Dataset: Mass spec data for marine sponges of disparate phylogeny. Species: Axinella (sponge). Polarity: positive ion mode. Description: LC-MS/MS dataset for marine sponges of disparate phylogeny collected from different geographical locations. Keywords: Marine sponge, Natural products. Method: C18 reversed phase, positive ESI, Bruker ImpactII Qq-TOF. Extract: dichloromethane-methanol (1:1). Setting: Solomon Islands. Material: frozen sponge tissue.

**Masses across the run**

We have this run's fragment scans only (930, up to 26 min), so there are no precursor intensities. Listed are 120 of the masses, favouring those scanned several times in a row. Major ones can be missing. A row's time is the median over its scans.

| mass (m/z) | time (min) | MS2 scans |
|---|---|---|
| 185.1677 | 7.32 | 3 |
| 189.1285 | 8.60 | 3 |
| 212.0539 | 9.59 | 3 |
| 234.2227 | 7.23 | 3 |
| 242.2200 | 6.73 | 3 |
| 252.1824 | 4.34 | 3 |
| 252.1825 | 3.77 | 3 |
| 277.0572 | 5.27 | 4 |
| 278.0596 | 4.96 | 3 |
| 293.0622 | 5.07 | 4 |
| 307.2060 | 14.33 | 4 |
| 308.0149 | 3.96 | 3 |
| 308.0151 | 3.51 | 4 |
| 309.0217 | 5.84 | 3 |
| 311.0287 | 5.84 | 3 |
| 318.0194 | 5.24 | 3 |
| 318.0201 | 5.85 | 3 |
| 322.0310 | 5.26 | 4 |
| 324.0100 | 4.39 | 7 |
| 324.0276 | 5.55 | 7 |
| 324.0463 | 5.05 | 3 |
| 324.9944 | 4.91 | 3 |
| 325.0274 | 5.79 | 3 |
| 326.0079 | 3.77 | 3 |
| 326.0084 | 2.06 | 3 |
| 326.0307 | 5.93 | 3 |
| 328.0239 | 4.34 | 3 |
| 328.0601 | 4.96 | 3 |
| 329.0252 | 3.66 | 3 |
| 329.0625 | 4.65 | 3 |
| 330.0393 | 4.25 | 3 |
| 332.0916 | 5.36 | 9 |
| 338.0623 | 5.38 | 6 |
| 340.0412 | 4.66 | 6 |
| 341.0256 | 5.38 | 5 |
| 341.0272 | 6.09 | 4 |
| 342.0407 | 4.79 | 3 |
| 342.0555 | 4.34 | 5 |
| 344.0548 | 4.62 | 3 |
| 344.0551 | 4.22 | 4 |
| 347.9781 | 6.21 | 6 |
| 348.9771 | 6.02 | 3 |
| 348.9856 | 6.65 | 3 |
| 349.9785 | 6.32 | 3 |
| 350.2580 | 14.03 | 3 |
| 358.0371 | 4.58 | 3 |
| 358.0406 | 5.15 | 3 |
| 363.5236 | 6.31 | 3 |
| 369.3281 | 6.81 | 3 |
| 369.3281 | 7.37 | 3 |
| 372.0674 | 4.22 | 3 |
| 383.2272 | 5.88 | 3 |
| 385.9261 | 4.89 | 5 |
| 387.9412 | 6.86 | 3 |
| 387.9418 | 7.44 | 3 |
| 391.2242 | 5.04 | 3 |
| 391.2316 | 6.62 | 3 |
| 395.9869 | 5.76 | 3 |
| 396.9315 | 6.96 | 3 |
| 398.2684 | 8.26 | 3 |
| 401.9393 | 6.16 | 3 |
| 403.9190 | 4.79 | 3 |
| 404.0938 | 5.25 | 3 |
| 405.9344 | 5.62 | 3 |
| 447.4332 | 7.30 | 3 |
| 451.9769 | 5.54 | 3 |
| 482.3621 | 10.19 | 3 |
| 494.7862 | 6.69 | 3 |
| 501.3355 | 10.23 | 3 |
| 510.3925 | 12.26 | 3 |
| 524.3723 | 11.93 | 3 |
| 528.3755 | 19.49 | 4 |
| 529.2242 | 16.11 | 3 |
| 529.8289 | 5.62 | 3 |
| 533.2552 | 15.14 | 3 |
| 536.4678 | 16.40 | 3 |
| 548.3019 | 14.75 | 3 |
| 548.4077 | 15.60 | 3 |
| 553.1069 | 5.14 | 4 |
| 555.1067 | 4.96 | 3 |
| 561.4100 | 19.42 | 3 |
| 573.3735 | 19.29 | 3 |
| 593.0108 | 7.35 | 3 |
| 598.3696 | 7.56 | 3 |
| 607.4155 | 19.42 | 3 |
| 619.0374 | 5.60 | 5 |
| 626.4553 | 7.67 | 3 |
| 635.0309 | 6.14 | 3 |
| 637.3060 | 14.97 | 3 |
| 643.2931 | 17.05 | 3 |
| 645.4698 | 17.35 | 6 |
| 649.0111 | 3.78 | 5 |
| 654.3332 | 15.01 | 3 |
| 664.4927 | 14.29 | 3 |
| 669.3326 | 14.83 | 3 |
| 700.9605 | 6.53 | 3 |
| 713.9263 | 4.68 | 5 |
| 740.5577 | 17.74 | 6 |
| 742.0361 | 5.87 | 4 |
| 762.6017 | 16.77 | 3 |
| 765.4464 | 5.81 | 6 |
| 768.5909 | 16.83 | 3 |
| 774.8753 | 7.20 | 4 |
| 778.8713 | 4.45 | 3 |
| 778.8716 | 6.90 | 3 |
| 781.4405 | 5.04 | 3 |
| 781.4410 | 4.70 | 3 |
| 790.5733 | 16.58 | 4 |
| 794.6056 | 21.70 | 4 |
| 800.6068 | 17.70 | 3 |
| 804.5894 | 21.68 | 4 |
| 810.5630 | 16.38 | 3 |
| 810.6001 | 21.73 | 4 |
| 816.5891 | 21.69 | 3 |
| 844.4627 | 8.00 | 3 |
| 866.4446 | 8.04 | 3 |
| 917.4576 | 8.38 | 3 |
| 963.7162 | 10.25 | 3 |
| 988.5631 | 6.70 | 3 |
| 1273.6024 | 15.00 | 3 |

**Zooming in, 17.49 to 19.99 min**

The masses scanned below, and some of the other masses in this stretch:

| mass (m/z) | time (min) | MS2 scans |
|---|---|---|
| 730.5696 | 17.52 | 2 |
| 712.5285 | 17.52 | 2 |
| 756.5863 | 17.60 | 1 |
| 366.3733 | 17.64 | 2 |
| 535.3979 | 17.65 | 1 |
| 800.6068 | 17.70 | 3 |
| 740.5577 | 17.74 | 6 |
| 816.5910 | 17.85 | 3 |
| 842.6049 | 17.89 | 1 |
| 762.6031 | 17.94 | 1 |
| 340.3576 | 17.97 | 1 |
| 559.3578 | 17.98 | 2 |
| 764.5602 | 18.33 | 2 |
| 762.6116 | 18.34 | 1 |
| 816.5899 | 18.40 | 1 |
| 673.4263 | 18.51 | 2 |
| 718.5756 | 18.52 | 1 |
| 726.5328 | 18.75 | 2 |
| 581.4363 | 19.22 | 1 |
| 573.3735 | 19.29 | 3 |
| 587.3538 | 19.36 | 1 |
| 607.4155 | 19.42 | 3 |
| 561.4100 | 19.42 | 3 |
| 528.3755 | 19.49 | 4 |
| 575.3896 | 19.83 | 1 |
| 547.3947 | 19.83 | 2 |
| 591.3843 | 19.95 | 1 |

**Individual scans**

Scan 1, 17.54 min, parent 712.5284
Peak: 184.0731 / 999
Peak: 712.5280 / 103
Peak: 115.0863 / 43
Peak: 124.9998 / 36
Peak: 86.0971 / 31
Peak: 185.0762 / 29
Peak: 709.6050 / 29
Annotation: ether phosphatidylcholine; PC O-32:4; C40H74NO7P; [M+H]+.
Peaks: m/z 184.0731 C5H15NO4P+; m/z 712.5280 C40H75NO7P+ (precursor)

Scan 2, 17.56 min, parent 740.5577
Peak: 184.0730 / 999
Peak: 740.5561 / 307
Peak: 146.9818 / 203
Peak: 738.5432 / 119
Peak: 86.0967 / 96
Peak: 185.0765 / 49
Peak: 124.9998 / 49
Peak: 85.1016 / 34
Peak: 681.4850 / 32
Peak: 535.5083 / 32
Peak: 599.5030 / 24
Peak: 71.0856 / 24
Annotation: Likely the lipid PC O-34:4 (C42H78NO7P, [M+H]+).
Peaks: m/z 86.0967 C5H12N+; m/z 124.9998 C2H6O4P+; m/z 184.0730 C5H15NO4P+; m/z 740.5561 C42H79NO7P+ (precursor)

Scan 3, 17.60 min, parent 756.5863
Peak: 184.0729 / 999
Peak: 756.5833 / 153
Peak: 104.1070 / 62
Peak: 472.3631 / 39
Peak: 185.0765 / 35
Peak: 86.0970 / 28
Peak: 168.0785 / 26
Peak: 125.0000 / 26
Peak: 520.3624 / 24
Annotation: Tentative composition C43H83NO7P+.
Peaks: m/z 104.1070 C5H14NO+; m/z 184.0729 C5H15NO4P+; m/z 756.5833 C43H83NO7P+ (precursor)

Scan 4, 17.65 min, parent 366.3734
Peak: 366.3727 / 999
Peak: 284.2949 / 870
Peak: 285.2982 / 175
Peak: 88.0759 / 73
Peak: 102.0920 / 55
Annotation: Likely N-cyclohexyloctadecanamide, CCCCCCCCCCCCCCCCCC(=O)NC1CCCCC1 or a close isomer (C24H47NO, [M+H]+). Likely class: Fatty Acyls.
Peaks: m/z 88.0759 C4H10NO+; m/z 102.0920 C5H12NO+; m/z 284.2949 C18H38NO+; m/z 366.3727 C24H48NO+ (precursor)

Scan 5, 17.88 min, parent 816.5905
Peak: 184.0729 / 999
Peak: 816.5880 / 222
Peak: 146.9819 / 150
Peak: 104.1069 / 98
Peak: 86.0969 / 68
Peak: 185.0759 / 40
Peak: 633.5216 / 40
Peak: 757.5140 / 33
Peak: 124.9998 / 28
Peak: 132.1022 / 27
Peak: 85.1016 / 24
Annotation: Tentative composition C46H84NNaO7P+. Likely class: Glycerophospholipids.
Peaks: m/z 86.0969 C5H12N+; m/z 104.1069 C5H14NO+; m/z 146.9819 C2H5NaO4P+; m/z 816.5880 C46H84NNaO7P+ (precursor)

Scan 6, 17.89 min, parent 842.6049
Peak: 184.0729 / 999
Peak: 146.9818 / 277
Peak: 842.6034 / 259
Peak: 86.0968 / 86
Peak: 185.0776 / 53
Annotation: Ion formula C48H86NNaO7P+; adduct and structure open. Likely class: Glycerophospholipids. This ion alone may not settle the call.
Peaks: m/z 86.0968 C5H12N+; m/z 146.9818 C2H5NaO4P+; m/z 842.6034 C48H86NNaO7P+ (precursor)

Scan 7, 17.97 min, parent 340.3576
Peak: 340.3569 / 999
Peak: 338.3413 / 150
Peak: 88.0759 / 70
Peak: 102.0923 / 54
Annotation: Likely formula C22H45NO ([M+H]+, ion C22H46NO+).

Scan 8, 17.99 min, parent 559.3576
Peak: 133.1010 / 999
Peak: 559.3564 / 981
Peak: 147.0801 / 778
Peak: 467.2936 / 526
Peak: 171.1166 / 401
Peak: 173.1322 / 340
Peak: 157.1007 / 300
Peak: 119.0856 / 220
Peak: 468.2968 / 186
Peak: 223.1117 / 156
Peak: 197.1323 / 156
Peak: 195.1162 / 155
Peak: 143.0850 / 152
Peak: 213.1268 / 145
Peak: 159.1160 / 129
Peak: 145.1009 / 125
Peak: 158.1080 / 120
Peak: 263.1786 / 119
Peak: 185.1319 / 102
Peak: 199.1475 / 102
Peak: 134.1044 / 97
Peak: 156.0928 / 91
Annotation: Tentative composition C40H47O2+.
Peaks: m/z 119.0856 C9H11+; m/z 133.1010 C10H13+; m/z 143.0850 C11H11+; m/z 145.1009 C11H13+; m/z 147.0801 C10H11O+; m/z 157.1007 C12H13+; m/z 159.1160 C12H15+; m/z 171.1166 C13H15+; m/z 173.1322 C13H17+; m/z 185.1319 C14H17+; m/z 195.1162 C15H15+; m/z 197.1323 C15H17+; m/z 199.1475 C15H19+; m/z 213.1268 C15H17O+; m/z 223.1117 C16H15O+; m/z 263.1786 C20H23+; m/z 467.2936 C33H39O2+; m/z 559.3564 C40H47O2+ (precursor)

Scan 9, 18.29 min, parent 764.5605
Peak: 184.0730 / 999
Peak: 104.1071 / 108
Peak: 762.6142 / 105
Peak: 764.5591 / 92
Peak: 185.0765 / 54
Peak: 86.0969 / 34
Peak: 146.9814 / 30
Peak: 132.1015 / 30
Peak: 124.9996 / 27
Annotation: Likely formula C44H78NO7P ([M+H]+, ion C44H79NO7P+).
Peaks: m/z 104.1071 C5H14NO+; m/z 184.0730 C5H15NO4P+; m/z 764.5591 C44H79NO7P+ (precursor)

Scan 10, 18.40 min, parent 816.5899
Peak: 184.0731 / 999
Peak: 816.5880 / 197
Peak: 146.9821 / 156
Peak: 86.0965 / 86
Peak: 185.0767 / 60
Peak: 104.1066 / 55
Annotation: Tentative composition C46H84NNaO7P+. Likely class: Glycerophospholipids.
Peaks: m/z 86.0965 C5H12N+; m/z 104.1066 C5H14NO+; m/z 146.9821 C2H5NaO4P+; m/z 816.5880 C46H84NNaO7P+ (precursor)

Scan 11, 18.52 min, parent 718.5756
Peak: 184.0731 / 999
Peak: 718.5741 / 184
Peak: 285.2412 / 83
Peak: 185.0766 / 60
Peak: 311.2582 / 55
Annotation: Likely the lipid PC O-32:1 (C40H80NO7P, [M+H]+).
Peaks: m/z 184.0731 C5H15NO4P+; m/z 285.2412 C17H33O3+; m/z 311.2582 C19H35O3+; m/z 718.5741 C40H81NO7P+ (precursor)

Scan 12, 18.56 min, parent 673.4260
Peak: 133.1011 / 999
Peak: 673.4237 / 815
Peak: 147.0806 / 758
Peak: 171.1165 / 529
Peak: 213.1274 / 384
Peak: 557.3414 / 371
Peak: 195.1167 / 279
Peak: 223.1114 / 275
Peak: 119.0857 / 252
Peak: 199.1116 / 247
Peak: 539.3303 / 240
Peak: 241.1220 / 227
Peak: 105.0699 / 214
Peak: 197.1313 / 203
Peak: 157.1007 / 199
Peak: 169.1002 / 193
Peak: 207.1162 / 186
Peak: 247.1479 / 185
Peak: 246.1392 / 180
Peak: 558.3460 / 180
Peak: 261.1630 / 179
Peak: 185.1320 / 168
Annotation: Small ions: 133.1011 C10H13+, 119.0857 C9H11+, 105.0699 C8H9+.

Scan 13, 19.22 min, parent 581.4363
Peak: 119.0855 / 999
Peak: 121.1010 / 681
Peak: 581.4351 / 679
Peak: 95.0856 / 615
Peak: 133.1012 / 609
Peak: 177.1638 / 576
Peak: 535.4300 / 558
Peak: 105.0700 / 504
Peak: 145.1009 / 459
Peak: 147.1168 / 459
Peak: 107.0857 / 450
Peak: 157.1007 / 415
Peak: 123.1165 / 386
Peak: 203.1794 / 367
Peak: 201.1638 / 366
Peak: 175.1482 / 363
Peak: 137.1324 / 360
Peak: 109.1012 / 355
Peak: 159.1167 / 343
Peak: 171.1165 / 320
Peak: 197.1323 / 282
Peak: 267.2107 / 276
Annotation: Likely formula C41H56O2 ([M+H]+, ion C41H57O2+).
Peaks: m/z 95.0856 C7H11+; m/z 105.0700 C8H9+; m/z 107.0857 C8H11+; m/z 109.1012 C8H13+; m/z 119.0855 C9H11+; m/z 121.1010 C9H13+; m/z 123.1165 C9H15+; m/z 133.1012 C10H13+; m/z 137.1324 C10H17+; m/z 145.1009 C11H13+; m/z 147.1168 C11H15+; m/z 157.1007 C12H13+; m/z 159.1167 C12H15+; m/z 171.1165 C13H15+; m/z 175.1482 C13H19+; m/z 177.1638 C13H21+; m/z 197.1323 C15H17+; m/z 201.1638 C15H21+; m/z 203.1794 C15H23+; m/z 267.2107 C20H27+; m/z 535.4300 C40H55+; m/z 581.4351 C41H57O2+ (precursor)

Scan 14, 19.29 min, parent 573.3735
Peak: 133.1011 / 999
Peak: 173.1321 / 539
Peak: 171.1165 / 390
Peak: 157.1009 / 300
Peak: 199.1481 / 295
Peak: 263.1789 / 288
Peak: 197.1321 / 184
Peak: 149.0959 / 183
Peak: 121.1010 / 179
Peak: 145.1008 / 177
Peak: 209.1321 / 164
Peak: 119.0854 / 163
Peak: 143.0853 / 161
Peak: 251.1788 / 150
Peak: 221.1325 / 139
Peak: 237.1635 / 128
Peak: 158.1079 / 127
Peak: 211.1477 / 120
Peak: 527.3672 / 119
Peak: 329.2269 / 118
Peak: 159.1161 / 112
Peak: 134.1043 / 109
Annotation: Tentative composition C41H49O2+.
Peaks: m/z 119.0854 C9H11+; m/z 121.1010 C9H13+; m/z 133.1011 C10H13+; m/z 143.0853 C11H11+; m/z 145.1008 C11H13+; m/z 149.0959 C10H13O+; m/z 157.1009 C12H13+; m/z 159.1161 C12H15+; m/z 171.1165 C13H15+; m/z 173.1321 C13H17+; m/z 197.1321 C15H17+; m/z 199.1481 C15H19+; m/z 209.1321 C16H17+; m/z 211.1477 C16H19+; m/z 221.1325 C17H17+; m/z 237.1635 C18H21+; m/z 251.1788 C19H23+; m/z 263.1789 C20H23+; m/z 329.2269 C25H29+; m/z 527.3672 C40H47+

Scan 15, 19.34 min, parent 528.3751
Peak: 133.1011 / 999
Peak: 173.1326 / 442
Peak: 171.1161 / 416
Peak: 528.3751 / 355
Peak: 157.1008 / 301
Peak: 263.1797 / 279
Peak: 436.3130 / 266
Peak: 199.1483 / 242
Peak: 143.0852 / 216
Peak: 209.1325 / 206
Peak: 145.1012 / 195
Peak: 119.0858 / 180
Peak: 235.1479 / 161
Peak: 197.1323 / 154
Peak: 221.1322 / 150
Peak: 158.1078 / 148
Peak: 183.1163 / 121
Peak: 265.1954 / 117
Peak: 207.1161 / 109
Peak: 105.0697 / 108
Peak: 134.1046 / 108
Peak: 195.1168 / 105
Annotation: Small ions: 173.1326 C13H17+, 145.1012 C11H13+, 133.1011 C10H13+, 119.0858 C9H11+, 105.0697 C8H9+.

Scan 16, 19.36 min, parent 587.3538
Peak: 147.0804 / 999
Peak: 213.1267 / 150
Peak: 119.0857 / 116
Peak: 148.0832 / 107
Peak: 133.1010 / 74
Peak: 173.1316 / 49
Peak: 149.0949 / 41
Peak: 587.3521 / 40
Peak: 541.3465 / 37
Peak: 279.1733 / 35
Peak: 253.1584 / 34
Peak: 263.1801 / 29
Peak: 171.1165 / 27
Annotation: Formula candidates: C29H51N2O10+, score 0.45. Small ions: 133.1010 C10H13+, 119.0857 C9H11+.

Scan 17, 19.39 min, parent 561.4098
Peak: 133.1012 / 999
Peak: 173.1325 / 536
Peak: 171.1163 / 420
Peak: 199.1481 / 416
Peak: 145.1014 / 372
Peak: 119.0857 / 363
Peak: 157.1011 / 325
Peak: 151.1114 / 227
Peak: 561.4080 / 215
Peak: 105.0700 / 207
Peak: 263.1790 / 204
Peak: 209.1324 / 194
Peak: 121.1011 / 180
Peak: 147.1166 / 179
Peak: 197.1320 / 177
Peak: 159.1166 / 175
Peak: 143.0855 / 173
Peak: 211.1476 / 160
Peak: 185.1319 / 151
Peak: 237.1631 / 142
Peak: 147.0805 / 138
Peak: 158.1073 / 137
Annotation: Tentative composition C41H53O+. Likely class: Prenol lipids.
Peaks: m/z 105.0700 C8H9+; m/z 119.0857 C9H11+; m/z 121.1011 C9H13+; m/z 133.1012 C10H13+; m/z 143.0855 C11H11+; m/z 145.1014 C11H13+; m/z 147.0805 C10H11O+; m/z 147.1166 C11H15+; m/z 151.1114 C10H15O+; m/z 157.1011 C12H13+; m/z 159.1166 C12H15+; m/z 171.1163 C13H15+; m/z 173.1325 C13H17+; m/z 185.1319 C14H17+; m/z 197.1320 C15H17+; m/z 199.1481 C15H19+; m/z 209.1324 C16H17+; m/z 211.1476 C16H19+; m/z 237.1631 C18H21+; m/z 263.1790 C20H23+; m/z 561.4080 C41H53O+ (precursor)

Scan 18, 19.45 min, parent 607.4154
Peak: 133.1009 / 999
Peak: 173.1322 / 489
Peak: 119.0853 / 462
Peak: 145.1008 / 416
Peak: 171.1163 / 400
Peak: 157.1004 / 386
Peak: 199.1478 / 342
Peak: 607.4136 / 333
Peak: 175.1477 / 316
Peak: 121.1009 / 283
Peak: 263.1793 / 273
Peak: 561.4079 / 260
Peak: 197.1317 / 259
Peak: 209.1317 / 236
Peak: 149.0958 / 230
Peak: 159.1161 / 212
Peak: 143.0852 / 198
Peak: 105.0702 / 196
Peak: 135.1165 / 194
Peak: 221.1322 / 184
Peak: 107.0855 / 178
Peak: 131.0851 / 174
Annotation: Tentative composition C42H55O3+.
Peaks: m/z 105.0702 C8H9+; m/z 107.0855 C8H11+; m/z 119.0853 C9H11+; m/z 121.1009 C9H13+; m/z 131.0851 C10H11+; m/z 133.1009 C10H13+; m/z 135.1165 C10H15+; m/z 143.0852 C11H11+; m/z 145.1008 C11H13+; m/z 149.0958 C10H13O+; m/z 157.1004 C12H13+; m/z 159.1161 C12H15+; m/z 171.1163 C13H15+; m/z 173.1322 C13H17+; m/z 175.1477 C13H19+; m/z 197.1317 C15H17+; m/z 199.1478 C15H19+; m/z 209.1317 C16H17+; m/z 221.1322 C17H17+; m/z 263.1793 C20H23+; m/z 561.4079 C41H53O+; m/z 607.4136 C42H55O3+ (precursor)

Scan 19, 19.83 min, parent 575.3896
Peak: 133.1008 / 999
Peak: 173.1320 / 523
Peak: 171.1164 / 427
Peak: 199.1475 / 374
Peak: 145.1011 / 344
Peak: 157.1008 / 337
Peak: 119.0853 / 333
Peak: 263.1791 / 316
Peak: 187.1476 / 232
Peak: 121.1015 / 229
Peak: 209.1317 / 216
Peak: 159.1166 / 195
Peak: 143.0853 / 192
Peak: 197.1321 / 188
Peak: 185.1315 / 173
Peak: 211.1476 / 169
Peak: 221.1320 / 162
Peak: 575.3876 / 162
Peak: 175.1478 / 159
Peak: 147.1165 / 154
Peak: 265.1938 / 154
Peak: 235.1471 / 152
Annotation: Tentative composition C41H51O2+.
Peaks: m/z 119.0853 C9H11+; m/z 121.1015 C9H13+; m/z 133.1008 C10H13+; m/z 143.0853 C11H11+; m/z 145.1011 C11H13+; m/z 147.1165 C11H15+; m/z 157.1008 C12H13+; m/z 159.1166 C12H15+; m/z 171.1164 C13H15+; m/z 173.1320 C13H17+; m/z 175.1478 C13H19+; m/z 185.1315 C14H17+; m/z 187.1476 C14H19+; m/z 197.1321 C15H17+; m/z 199.1475 C15H19+; m/z 209.1317 C16H17+; m/z 211.1476 C16H19+; m/z 221.1320 C17H17+; m/z 235.1471 C18H19+; m/z 263.1791 C20H23+; m/z 265.1938 C20H25+; m/z 575.3876 C41H51O2+ (precursor)

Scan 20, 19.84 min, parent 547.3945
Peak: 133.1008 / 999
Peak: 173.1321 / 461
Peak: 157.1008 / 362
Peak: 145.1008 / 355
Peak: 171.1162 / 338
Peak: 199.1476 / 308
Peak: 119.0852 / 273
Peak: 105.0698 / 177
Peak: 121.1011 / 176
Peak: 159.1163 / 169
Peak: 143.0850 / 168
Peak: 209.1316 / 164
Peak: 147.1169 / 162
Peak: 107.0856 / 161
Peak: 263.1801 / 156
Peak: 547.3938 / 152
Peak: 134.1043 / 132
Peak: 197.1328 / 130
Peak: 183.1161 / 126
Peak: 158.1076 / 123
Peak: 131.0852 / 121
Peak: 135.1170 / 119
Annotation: Tentative composition C40H51O+. Likely class: Prenol lipids.
Peaks: m/z 105.0698 C8H9+; m/z 107.0856 C8H11+; m/z 119.0852 C9H11+; m/z 121.1011 C9H13+; m/z 131.0852 C10H11+; m/z 133.1008 C10H13+; m/z 135.1170 C10H15+; m/z 143.0850 C11H11+; m/z 145.1008 C11H13+; m/z 147.1169 C11H15+; m/z 157.1008 C12H13+; m/z 159.1163 C12H15+; m/z 171.1162 C13H15+; m/z 173.1321 C13H17+; m/z 183.1161 C14H15+; m/z 197.1328 C15H17+; m/z 199.1476 C15H19+; m/z 209.1316 C16H17+; m/z 263.1801 C20H23+; m/z 547.3938 C40H51O+ (precursor)

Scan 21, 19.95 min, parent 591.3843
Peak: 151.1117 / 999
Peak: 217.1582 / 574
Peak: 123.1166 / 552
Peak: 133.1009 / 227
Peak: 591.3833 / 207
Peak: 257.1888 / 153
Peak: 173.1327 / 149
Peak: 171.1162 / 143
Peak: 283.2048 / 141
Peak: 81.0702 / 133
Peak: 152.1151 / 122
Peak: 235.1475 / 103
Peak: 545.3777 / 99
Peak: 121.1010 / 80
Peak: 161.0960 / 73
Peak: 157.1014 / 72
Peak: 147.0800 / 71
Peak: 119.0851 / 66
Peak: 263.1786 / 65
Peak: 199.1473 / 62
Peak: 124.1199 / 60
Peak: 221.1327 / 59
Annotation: Formula candidates: C41H51O3+, score 0.34; C29H55N2O10+, score 0.11. Small ions: 173.1327 C13H17+, 157.1014 C12H13+, 123.1166 C9H15+, 121.1010 C9H13+, 81.0702 C6H9+.

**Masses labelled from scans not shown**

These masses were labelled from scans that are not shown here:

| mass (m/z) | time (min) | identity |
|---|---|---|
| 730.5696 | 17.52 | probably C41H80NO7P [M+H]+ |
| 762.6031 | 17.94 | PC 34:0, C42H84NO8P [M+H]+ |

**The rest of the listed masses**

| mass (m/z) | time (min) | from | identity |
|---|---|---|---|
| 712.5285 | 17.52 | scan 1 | PC O-32:4, C40H74NO7P [M+H]+ |
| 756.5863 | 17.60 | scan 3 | tentatively C43H83NO7P+ |
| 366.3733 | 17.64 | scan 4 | likely N-cyclohexyloctadecanamide or an isomer, C24H47NO [M+H]+, usually a lab contaminant |
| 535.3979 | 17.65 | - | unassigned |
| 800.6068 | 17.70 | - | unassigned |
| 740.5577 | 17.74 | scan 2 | likely PC O-34:4, C42H78NO7P [M+H]+ |
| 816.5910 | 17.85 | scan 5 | tentatively C46H84NNaO7P+ |
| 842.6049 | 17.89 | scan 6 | probably C48H86NNaO7P+ |
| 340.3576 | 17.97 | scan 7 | probably C22H45NO [M+H]+ |
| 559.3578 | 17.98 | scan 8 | tentatively C40H47O2+ |
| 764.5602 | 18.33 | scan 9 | probably C44H78NO7P [M+H]+ |
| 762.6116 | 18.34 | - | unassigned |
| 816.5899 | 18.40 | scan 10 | tentatively C46H84NNaO7P+ |
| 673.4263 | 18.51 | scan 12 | unassigned |
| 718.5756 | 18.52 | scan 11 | likely PC O-32:1, C40H80NO7P [M+H]+ |
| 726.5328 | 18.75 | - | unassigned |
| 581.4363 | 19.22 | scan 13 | probably C41H56O2 [M+H]+ |
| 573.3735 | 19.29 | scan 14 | tentatively C41H49O2+ |
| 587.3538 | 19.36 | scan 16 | unassigned |
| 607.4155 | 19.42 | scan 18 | tentatively C42H55O3+ |
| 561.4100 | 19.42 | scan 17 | tentatively C41H53O+ |
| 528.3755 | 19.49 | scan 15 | unassigned |
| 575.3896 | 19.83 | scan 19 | tentatively C41H51O2+ |
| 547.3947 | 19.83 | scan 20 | tentatively C40H51O+ |
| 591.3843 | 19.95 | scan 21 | unassigned |